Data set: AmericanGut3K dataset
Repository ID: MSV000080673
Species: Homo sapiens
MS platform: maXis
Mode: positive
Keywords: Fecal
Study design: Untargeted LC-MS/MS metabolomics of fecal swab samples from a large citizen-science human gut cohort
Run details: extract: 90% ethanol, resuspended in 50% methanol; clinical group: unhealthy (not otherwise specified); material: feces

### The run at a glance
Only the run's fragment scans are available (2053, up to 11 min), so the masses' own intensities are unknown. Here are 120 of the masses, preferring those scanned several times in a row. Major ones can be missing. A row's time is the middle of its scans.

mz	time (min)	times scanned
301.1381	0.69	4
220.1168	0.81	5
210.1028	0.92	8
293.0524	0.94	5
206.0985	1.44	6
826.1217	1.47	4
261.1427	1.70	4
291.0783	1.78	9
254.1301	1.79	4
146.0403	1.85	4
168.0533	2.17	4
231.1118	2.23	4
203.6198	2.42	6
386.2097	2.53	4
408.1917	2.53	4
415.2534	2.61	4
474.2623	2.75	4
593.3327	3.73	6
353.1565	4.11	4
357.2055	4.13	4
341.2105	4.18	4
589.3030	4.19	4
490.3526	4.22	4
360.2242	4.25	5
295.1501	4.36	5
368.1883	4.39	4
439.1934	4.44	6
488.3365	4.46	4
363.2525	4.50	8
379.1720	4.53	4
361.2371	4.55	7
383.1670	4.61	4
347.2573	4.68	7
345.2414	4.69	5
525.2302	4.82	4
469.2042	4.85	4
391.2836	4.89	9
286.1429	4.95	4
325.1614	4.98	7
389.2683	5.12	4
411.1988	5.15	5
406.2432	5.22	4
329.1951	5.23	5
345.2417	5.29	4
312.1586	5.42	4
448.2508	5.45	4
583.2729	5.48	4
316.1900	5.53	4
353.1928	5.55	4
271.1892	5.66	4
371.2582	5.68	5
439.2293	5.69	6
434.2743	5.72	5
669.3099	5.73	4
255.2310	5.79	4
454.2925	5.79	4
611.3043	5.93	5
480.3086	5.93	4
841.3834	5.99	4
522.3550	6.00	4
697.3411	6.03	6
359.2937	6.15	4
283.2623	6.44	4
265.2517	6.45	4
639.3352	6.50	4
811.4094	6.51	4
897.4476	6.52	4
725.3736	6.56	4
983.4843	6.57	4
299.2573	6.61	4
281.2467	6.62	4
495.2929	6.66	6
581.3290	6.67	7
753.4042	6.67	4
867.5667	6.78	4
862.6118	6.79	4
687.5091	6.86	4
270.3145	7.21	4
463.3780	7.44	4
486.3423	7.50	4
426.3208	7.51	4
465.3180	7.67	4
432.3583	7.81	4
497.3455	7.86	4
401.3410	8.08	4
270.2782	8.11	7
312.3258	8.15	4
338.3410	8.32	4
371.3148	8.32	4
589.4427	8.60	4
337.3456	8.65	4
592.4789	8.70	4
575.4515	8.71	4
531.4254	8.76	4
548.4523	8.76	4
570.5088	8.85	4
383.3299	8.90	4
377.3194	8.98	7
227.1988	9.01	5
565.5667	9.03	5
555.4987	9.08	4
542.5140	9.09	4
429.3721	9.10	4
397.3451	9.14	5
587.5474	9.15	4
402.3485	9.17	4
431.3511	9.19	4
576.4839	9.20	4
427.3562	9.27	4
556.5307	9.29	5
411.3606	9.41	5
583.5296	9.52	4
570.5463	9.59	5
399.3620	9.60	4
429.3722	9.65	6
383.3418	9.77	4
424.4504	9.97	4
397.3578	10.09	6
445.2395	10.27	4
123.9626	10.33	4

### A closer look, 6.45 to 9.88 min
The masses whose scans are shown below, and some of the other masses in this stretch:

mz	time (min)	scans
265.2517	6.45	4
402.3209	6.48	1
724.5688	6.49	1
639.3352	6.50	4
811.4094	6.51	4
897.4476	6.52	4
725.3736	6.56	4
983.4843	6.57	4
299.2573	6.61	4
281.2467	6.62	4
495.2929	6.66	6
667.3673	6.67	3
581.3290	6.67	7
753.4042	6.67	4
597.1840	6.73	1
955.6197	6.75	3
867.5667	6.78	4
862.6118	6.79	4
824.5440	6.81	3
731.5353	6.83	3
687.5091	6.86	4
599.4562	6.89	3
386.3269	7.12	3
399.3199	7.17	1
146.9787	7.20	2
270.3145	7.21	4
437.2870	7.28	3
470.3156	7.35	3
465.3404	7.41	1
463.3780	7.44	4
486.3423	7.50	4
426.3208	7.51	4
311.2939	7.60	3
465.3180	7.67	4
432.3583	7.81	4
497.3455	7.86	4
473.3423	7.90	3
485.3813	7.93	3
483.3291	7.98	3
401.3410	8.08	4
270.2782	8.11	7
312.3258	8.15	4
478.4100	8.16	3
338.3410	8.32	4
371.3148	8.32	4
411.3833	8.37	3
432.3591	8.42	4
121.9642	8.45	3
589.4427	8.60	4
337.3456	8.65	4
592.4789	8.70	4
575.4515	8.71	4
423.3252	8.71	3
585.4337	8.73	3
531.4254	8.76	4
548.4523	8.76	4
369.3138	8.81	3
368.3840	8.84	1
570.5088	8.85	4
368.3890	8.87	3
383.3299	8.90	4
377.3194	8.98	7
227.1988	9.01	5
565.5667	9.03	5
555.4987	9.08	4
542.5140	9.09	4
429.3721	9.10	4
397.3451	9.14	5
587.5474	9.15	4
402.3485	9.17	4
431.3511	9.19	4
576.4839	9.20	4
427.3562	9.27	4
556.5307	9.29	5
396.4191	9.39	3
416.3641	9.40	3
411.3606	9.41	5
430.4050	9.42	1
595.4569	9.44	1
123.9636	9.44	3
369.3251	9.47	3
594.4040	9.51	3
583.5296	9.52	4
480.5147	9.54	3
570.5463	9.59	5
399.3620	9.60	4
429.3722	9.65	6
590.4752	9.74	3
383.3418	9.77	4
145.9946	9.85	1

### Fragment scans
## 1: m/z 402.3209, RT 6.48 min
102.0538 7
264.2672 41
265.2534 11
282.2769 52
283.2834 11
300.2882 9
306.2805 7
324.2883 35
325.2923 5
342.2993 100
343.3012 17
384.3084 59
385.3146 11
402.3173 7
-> Losses from the precursor: H2O to 384.3084, C2H4O2 to 342.2993. Likely formula C22H43NO5 ([M+H]+, ion C22H44NO5+). Confidence 0.99. Class: Carboxylic acids and derivatives.
Chance of each structure for C22H43NO5 [M+H]+:
- CCCCCCCCCCCCCCC(OC(C)=O)C(O)C(CO)NC(C)=O, p=0.14
- CCCCCCCCCCCCCCC(O)C(OC(C)=O)C(CO)NC(C)=O, p=0.05
- other, p=0.81

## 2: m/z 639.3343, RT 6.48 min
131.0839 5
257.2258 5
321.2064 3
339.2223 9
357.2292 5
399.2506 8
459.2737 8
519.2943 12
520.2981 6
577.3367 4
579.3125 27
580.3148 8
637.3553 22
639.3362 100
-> Losses from the precursor: C2H4O2 to 579.3125. By mass alone: 131.0839 C10H11+. Formula: undetermined. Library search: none.

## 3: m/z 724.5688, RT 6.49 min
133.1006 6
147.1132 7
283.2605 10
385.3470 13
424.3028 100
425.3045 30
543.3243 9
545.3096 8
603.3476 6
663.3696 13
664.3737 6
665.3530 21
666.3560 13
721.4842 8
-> Fragment formulas: 424.3028 C24H42NO5+, 283.2605 C18H35O2+, 133.1006 C10H13+. Ion formula probably C42H78NO8+. Confidence 0.61.

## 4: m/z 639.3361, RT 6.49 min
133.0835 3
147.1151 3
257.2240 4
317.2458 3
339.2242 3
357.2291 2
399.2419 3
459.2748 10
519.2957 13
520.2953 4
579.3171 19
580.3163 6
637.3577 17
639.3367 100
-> By mass alone: 147.1151 C11H15+. Formula: undetermined. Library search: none.

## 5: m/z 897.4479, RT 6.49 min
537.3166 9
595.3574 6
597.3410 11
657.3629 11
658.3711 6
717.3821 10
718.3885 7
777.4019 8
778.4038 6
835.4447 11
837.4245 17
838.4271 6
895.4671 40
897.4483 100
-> Losses from the precursor: C2H4O2 to 837.4245, C6H12O6 to 717.3821. Formula: undetermined. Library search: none.

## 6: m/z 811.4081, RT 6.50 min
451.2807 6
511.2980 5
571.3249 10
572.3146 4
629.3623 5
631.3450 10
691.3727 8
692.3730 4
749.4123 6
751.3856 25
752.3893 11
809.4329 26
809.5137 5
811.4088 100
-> Losses from the precursor: C2H4O2 to 751.3856, C6H12O6 to 631.3450. Formula: undetermined. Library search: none.

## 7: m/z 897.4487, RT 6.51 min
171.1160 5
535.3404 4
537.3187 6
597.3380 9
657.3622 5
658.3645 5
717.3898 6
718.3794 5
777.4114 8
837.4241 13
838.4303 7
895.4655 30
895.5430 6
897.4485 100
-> Losses from the precursor: C2H4O2 to 837.4241. By mass alone: 171.1160 C13H15+. Formula: undetermined. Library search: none.

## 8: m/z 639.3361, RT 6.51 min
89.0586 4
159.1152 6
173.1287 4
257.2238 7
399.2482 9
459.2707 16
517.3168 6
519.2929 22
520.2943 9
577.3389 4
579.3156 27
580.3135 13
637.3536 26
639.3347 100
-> Losses from the precursor: C6H12O6 to 459.2707. By mass alone: 159.1152 C12H15+, 89.0586 C4H9O2+. Formula: undetermined. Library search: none.

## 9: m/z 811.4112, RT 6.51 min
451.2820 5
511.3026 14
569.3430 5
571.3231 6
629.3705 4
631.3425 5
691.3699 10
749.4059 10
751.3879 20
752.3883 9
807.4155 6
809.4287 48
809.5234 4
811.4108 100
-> Losses from the precursor: C2H4O2 to 751.3879, C6H12O6 to 631.3425. Formula: undetermined. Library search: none.

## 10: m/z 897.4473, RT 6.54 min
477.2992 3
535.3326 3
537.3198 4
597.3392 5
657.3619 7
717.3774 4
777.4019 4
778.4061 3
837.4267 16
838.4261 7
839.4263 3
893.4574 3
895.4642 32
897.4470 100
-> Losses from the precursor: C6H12O6 to 717.3774. Formula: undetermined. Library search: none.

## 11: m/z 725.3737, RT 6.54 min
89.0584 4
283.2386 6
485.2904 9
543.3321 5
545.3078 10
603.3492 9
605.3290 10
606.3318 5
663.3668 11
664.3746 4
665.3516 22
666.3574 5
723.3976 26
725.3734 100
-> Losses from the precursor: C2H4O2 to 665.3516, C6H12O6 to 545.3078. By mass alone: 89.0584 C4H9O2+. Formula: undetermined. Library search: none.

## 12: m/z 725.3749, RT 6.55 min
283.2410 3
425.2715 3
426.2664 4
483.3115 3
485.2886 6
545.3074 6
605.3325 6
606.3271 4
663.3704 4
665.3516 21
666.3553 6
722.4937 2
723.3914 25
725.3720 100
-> Losses from the precursor: C2H4O2 to 665.3516, C6H12O6 to 545.3074. Formula: undetermined. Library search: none.

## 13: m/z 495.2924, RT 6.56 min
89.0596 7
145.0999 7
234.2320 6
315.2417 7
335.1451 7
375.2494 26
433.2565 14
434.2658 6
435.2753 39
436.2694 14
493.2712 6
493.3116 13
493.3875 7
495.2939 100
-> By mass alone: 145.0999 C11H13+, 89.0596 C4H9O2+. Formula: undetermined. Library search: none.

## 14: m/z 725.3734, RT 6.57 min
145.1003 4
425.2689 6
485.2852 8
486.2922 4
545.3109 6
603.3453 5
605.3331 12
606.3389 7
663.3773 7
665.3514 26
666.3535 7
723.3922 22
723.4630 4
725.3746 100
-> Losses from the precursor: C2H4O2 to 665.3514. By mass alone: 145.1003 C11H13+. Formula: undetermined. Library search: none.

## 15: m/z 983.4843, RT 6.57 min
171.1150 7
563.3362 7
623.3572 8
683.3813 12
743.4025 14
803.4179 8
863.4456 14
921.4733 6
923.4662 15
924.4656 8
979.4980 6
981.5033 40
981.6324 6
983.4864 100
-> Losses from the precursor: C6H12O6 to 803.4179. By mass alone: 171.1150 C13H15+. Formula: undetermined. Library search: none.

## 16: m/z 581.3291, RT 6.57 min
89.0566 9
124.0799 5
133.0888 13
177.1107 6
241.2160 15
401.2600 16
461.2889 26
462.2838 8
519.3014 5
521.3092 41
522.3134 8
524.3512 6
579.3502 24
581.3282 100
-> Ion formula probably C31H49O10+. This scan alone may not settle the call.

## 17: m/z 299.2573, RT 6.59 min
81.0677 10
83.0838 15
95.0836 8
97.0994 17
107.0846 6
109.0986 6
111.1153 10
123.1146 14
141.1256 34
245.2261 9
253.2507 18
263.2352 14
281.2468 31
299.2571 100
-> Losses from the precursor: 2 H2O to 263.2352, CH2O2 to 253.2507. The ion is C18H35O3+. This scan alone may not settle the call.

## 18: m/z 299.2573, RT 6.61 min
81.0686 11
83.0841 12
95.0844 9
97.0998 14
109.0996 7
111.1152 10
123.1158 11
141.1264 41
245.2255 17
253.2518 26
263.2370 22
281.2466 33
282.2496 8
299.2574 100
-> The ion is C18H35O3+. Confidence 1.00. Class: Fatty Acyls.

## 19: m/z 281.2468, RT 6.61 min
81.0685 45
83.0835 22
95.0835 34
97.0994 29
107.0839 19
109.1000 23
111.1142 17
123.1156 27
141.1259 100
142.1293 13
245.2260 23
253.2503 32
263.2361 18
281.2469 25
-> The ion is C18H33O2+. Confidence 1.00.

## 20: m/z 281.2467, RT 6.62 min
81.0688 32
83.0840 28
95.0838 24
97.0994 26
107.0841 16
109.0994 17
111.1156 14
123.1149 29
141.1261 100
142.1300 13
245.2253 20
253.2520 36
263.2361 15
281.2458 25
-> The ion is C18H33O2+. Confidence 1.00.

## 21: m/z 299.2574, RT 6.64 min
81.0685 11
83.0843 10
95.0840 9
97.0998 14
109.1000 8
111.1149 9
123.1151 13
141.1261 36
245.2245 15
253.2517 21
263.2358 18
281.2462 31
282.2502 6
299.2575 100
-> The ion is C18H35O3+. Confidence 1.00. Class: Fatty Acyls.

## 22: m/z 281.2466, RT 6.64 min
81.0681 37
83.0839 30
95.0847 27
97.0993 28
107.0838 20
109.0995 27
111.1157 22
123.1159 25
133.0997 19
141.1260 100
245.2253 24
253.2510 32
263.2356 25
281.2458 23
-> Assigned product ions: 253.2510 C17H33O+, 141.1260 C9H17O+, 97.0993 C7H13+, 83.0839 C6H11+. The ion is C18H33O2+. Confidence 1.00.

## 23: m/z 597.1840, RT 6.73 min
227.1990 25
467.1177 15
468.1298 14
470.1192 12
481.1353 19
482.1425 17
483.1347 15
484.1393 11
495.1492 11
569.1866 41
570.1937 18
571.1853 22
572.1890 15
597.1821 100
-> Losses from the precursor: CO to 569.1866. Formula: undetermined. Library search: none.

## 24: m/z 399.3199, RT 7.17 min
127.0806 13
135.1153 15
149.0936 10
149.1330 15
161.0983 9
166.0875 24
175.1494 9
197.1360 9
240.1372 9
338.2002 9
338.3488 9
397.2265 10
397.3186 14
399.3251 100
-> By mass alone: 135.1153 C10H15+. Formula: undetermined. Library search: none.

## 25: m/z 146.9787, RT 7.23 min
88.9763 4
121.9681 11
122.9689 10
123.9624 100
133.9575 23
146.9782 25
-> Likely inorganic or metal-containing ion. Confidence 0.80.

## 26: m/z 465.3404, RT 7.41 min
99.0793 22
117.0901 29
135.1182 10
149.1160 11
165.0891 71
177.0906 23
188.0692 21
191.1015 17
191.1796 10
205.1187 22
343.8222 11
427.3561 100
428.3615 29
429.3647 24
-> Ion formula probably C24H49O8+. This scan alone may not settle the call.

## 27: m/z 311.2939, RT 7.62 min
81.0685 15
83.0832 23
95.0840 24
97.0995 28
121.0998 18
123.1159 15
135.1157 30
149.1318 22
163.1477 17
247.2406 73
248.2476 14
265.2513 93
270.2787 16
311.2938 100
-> Assigned product ions: 265.2513 C18H33O+, 247.2406 C18H31+, 135.1157 C10H15+. Likely formula C20H38O2 ([M+H]+, ion C20H39O2+). Confidence 0.97. Class: Fatty Acyls.

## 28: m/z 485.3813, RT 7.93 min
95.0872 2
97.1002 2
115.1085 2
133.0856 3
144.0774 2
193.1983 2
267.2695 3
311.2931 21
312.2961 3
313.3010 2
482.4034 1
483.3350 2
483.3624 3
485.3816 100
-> Assigned product ions: 311.2931 C20H39O2+, 97.1002 C7H13+. The ion is C28H53O6+. Confidence 0.94.
Chance of each structure for C28H52O6 [M+H]+:
- CCCCCCCCC=CCCCCCCCCCCCC(=O)OCC(O)C1OCC(O)C1O, p=0.14
- C=C(C)C(=O)OCCOCCOCCOC(=O)CCCCCCCCCCCCCCCCC, p=0.03
- other, p=0.83

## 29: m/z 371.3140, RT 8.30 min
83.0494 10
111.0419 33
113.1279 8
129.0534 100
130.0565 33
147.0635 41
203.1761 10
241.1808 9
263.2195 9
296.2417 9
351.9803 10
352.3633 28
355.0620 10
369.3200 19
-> Fragment formulas: 263.2195 C14H31O4+, 147.0635 C6H11O4+, 129.0534 C6H9O3+. The ion is C22H43O4+. Confidence 0.99.

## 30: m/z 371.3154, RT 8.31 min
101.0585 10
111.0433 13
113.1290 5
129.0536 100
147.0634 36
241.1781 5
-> Level 3: C22H42O4 | [M+H]+ | Di(2-ethylhexyl) adipate or isomer | CCCCC(CC)COC(=O)CCCCC(=O)OCC(CC)CCCC. Class: Lipids and lipid-like molecules > Fatty Acyls.

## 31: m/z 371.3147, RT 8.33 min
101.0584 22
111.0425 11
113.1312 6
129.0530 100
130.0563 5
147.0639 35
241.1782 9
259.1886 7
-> Assigned product ions: 259.1886 C14H27O4+, 241.1782 C14H25O3+, 147.0639 C6H11O4+, 129.0530 C6H9O3+, 111.0425 C6H7O2+, 101.0584 C5H9O2+. Tentative: Di(2-ethylhexyl) adipate (C22H42O4, [M+H]+), CCCCC(CC)COC(=O)CCCCC(=O)OCC(CC)CCCC, or a close isomer. Class: Lipids and lipid-like molecules / Fatty Acyls.

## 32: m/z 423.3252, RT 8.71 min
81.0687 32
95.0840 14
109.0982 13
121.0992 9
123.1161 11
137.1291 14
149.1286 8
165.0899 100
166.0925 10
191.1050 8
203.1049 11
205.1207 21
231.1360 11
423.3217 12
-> The ion is C29H43O2+. Confidence 1.00. Class: Prenol lipids.

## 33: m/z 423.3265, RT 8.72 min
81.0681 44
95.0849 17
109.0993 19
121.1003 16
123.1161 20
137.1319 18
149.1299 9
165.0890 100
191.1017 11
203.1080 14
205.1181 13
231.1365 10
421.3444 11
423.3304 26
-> The ion is C29H43O2+. Confidence 1.00. Class: Prenol lipids.

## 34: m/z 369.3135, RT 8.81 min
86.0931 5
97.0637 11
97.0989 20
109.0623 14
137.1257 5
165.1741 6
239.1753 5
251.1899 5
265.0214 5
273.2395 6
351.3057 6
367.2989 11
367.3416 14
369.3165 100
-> Formula: undetermined. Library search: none.

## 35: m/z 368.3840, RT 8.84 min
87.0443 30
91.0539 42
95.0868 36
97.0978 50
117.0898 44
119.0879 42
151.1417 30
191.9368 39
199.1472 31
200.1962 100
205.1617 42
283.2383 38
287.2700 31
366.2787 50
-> By mass alone: 91.0539 C7H7+. Formula: undetermined. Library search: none.

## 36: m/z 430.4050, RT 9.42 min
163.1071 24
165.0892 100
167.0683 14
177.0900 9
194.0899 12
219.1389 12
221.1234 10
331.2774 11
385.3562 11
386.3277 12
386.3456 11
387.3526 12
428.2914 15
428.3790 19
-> Formula: undetermined. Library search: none.

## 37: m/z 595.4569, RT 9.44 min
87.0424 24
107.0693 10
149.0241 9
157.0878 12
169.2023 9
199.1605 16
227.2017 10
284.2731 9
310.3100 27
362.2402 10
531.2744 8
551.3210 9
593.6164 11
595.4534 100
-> By mass alone: 107.0693 C4H11O3+, 87.0424 C4H7O2+. Formula: undetermined. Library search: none.

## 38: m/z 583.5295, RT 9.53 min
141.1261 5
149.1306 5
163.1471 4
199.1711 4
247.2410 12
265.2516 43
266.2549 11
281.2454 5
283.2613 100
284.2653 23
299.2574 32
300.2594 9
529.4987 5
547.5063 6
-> Likely formula C36H70O5 ([M+H]+, ion C36H71O5+). Confidence 0.97. Class: Fatty Acyls.
Chance of each structure for C36H70O5 [M+H]+:
- 12-(12-hydroxyoctadecanoyloxy)octadecanoic acid, CCCCCCC(O)CCCCCCCCCCC(=O)OC(CCCCCC)CCCCCCCCCCC(=O)O, p=0.13
- 12-(7-hydroxyoctadecanoyloxy)octadecanoic acid, CCCCCCCCCCCC(O)CCCCCC(=O)OC(CCCCCC)CCCCCCCCCCC(=O)O, p=0.06
- other, p=0.81

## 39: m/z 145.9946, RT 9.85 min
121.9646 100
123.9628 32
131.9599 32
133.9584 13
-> Likely inorganic or metal-containing ion. Confidence 0.80.

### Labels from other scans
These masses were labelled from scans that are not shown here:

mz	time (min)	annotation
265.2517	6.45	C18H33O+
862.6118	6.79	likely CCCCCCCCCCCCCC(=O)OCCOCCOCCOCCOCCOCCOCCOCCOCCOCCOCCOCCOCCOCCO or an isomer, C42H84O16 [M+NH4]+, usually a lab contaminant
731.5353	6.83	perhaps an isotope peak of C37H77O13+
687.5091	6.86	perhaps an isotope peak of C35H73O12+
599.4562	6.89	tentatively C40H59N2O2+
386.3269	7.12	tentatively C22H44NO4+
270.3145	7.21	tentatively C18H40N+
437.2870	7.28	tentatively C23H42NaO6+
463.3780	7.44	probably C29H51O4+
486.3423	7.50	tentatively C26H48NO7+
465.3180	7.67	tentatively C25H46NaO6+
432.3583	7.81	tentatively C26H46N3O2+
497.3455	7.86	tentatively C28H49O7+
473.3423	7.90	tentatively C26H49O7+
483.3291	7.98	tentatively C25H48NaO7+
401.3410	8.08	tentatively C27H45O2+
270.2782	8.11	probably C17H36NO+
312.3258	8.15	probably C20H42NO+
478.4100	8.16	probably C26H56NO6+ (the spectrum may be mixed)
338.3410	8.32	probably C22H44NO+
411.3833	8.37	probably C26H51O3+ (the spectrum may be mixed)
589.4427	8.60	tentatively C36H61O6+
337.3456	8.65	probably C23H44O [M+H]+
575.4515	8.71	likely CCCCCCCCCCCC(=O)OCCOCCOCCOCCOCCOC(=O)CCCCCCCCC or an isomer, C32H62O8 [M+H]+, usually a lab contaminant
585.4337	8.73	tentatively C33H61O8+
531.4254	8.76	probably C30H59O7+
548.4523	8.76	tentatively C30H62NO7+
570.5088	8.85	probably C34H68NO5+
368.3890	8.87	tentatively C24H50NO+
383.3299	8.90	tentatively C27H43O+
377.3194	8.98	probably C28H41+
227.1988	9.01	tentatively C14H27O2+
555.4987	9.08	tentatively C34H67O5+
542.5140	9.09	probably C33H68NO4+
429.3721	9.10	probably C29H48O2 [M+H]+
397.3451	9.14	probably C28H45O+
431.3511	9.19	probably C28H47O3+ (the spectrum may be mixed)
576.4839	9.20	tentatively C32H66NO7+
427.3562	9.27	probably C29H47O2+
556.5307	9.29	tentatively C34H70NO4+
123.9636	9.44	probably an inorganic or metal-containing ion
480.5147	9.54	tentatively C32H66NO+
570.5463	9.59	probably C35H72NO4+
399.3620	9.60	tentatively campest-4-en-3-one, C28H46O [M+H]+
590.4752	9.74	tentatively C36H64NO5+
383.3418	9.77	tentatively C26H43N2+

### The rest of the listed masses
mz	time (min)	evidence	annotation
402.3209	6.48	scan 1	probably C22H43NO5 [M+H]+
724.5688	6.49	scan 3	tentatively C42H78NO8+
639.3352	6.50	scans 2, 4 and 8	not assigned
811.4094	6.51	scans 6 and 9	not assigned
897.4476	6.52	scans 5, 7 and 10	not assigned
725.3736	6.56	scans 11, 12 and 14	not assigned
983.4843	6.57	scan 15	not assigned
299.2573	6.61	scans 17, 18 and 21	probably C18H35O3+
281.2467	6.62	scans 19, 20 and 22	C18H33O2+
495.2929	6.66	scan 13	not assigned
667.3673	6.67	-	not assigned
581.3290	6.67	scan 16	tentatively C31H49O10+
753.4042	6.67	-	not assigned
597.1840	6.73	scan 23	not assigned
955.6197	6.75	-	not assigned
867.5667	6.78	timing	probably [M+Na]+ of the molecule that gives 862.6118 (C42H84O16), usually a lab contaminant
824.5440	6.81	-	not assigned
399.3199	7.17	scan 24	not assigned
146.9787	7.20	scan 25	probably an inorganic or metal-containing ion
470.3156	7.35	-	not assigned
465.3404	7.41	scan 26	tentatively C24H49O8+
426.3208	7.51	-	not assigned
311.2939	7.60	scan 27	probably C20H38O2 [M+H]+
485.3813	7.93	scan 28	C28H53O6+
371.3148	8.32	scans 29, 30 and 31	tentatively Di(2-ethylhexyl) adipate or an isomer, C22H42O4 [M+H]+, usually a lab contaminant
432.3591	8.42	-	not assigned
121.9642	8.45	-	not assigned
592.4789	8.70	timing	probably [M+NH4]+ of the molecule that gives 575.4515 (C32H62O8), usually a lab contaminant
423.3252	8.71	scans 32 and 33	C29H43O2+
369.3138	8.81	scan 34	not assigned
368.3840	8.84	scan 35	not assigned
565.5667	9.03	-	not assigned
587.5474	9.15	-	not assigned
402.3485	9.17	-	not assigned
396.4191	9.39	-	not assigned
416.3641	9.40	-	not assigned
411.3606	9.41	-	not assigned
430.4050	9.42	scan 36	not assigned
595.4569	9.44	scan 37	not assigned
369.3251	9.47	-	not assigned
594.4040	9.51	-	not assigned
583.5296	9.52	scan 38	probably C36H70O5 [M+H]+
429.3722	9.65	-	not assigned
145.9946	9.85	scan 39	probably an inorganic or metal-containing ion

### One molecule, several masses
- At 6.79 min, 2 masses probably come from one molecule, likely CCCCCCCCCCCCCC(=O)OCCOCCOCCOCCOCCOCCOCCOCCOCCOCCOCCOCCOCCOCCO or an isomer (C42H84O16), usually a lab contaminant: 862.6118 [M+NH4]+ and 867.5667 [M+Na]+.
- At 8.71 min, 2 masses probably come from one molecule, likely CCCCCCCCCCCC(=O)OCCOCCOCCOCCOCCOC(=O)CCCCCCCCC or an isomer (C32H62O8), usually a lab contaminant: 575.4515 [M+H]+ and 592.4789 [M+NH4]+.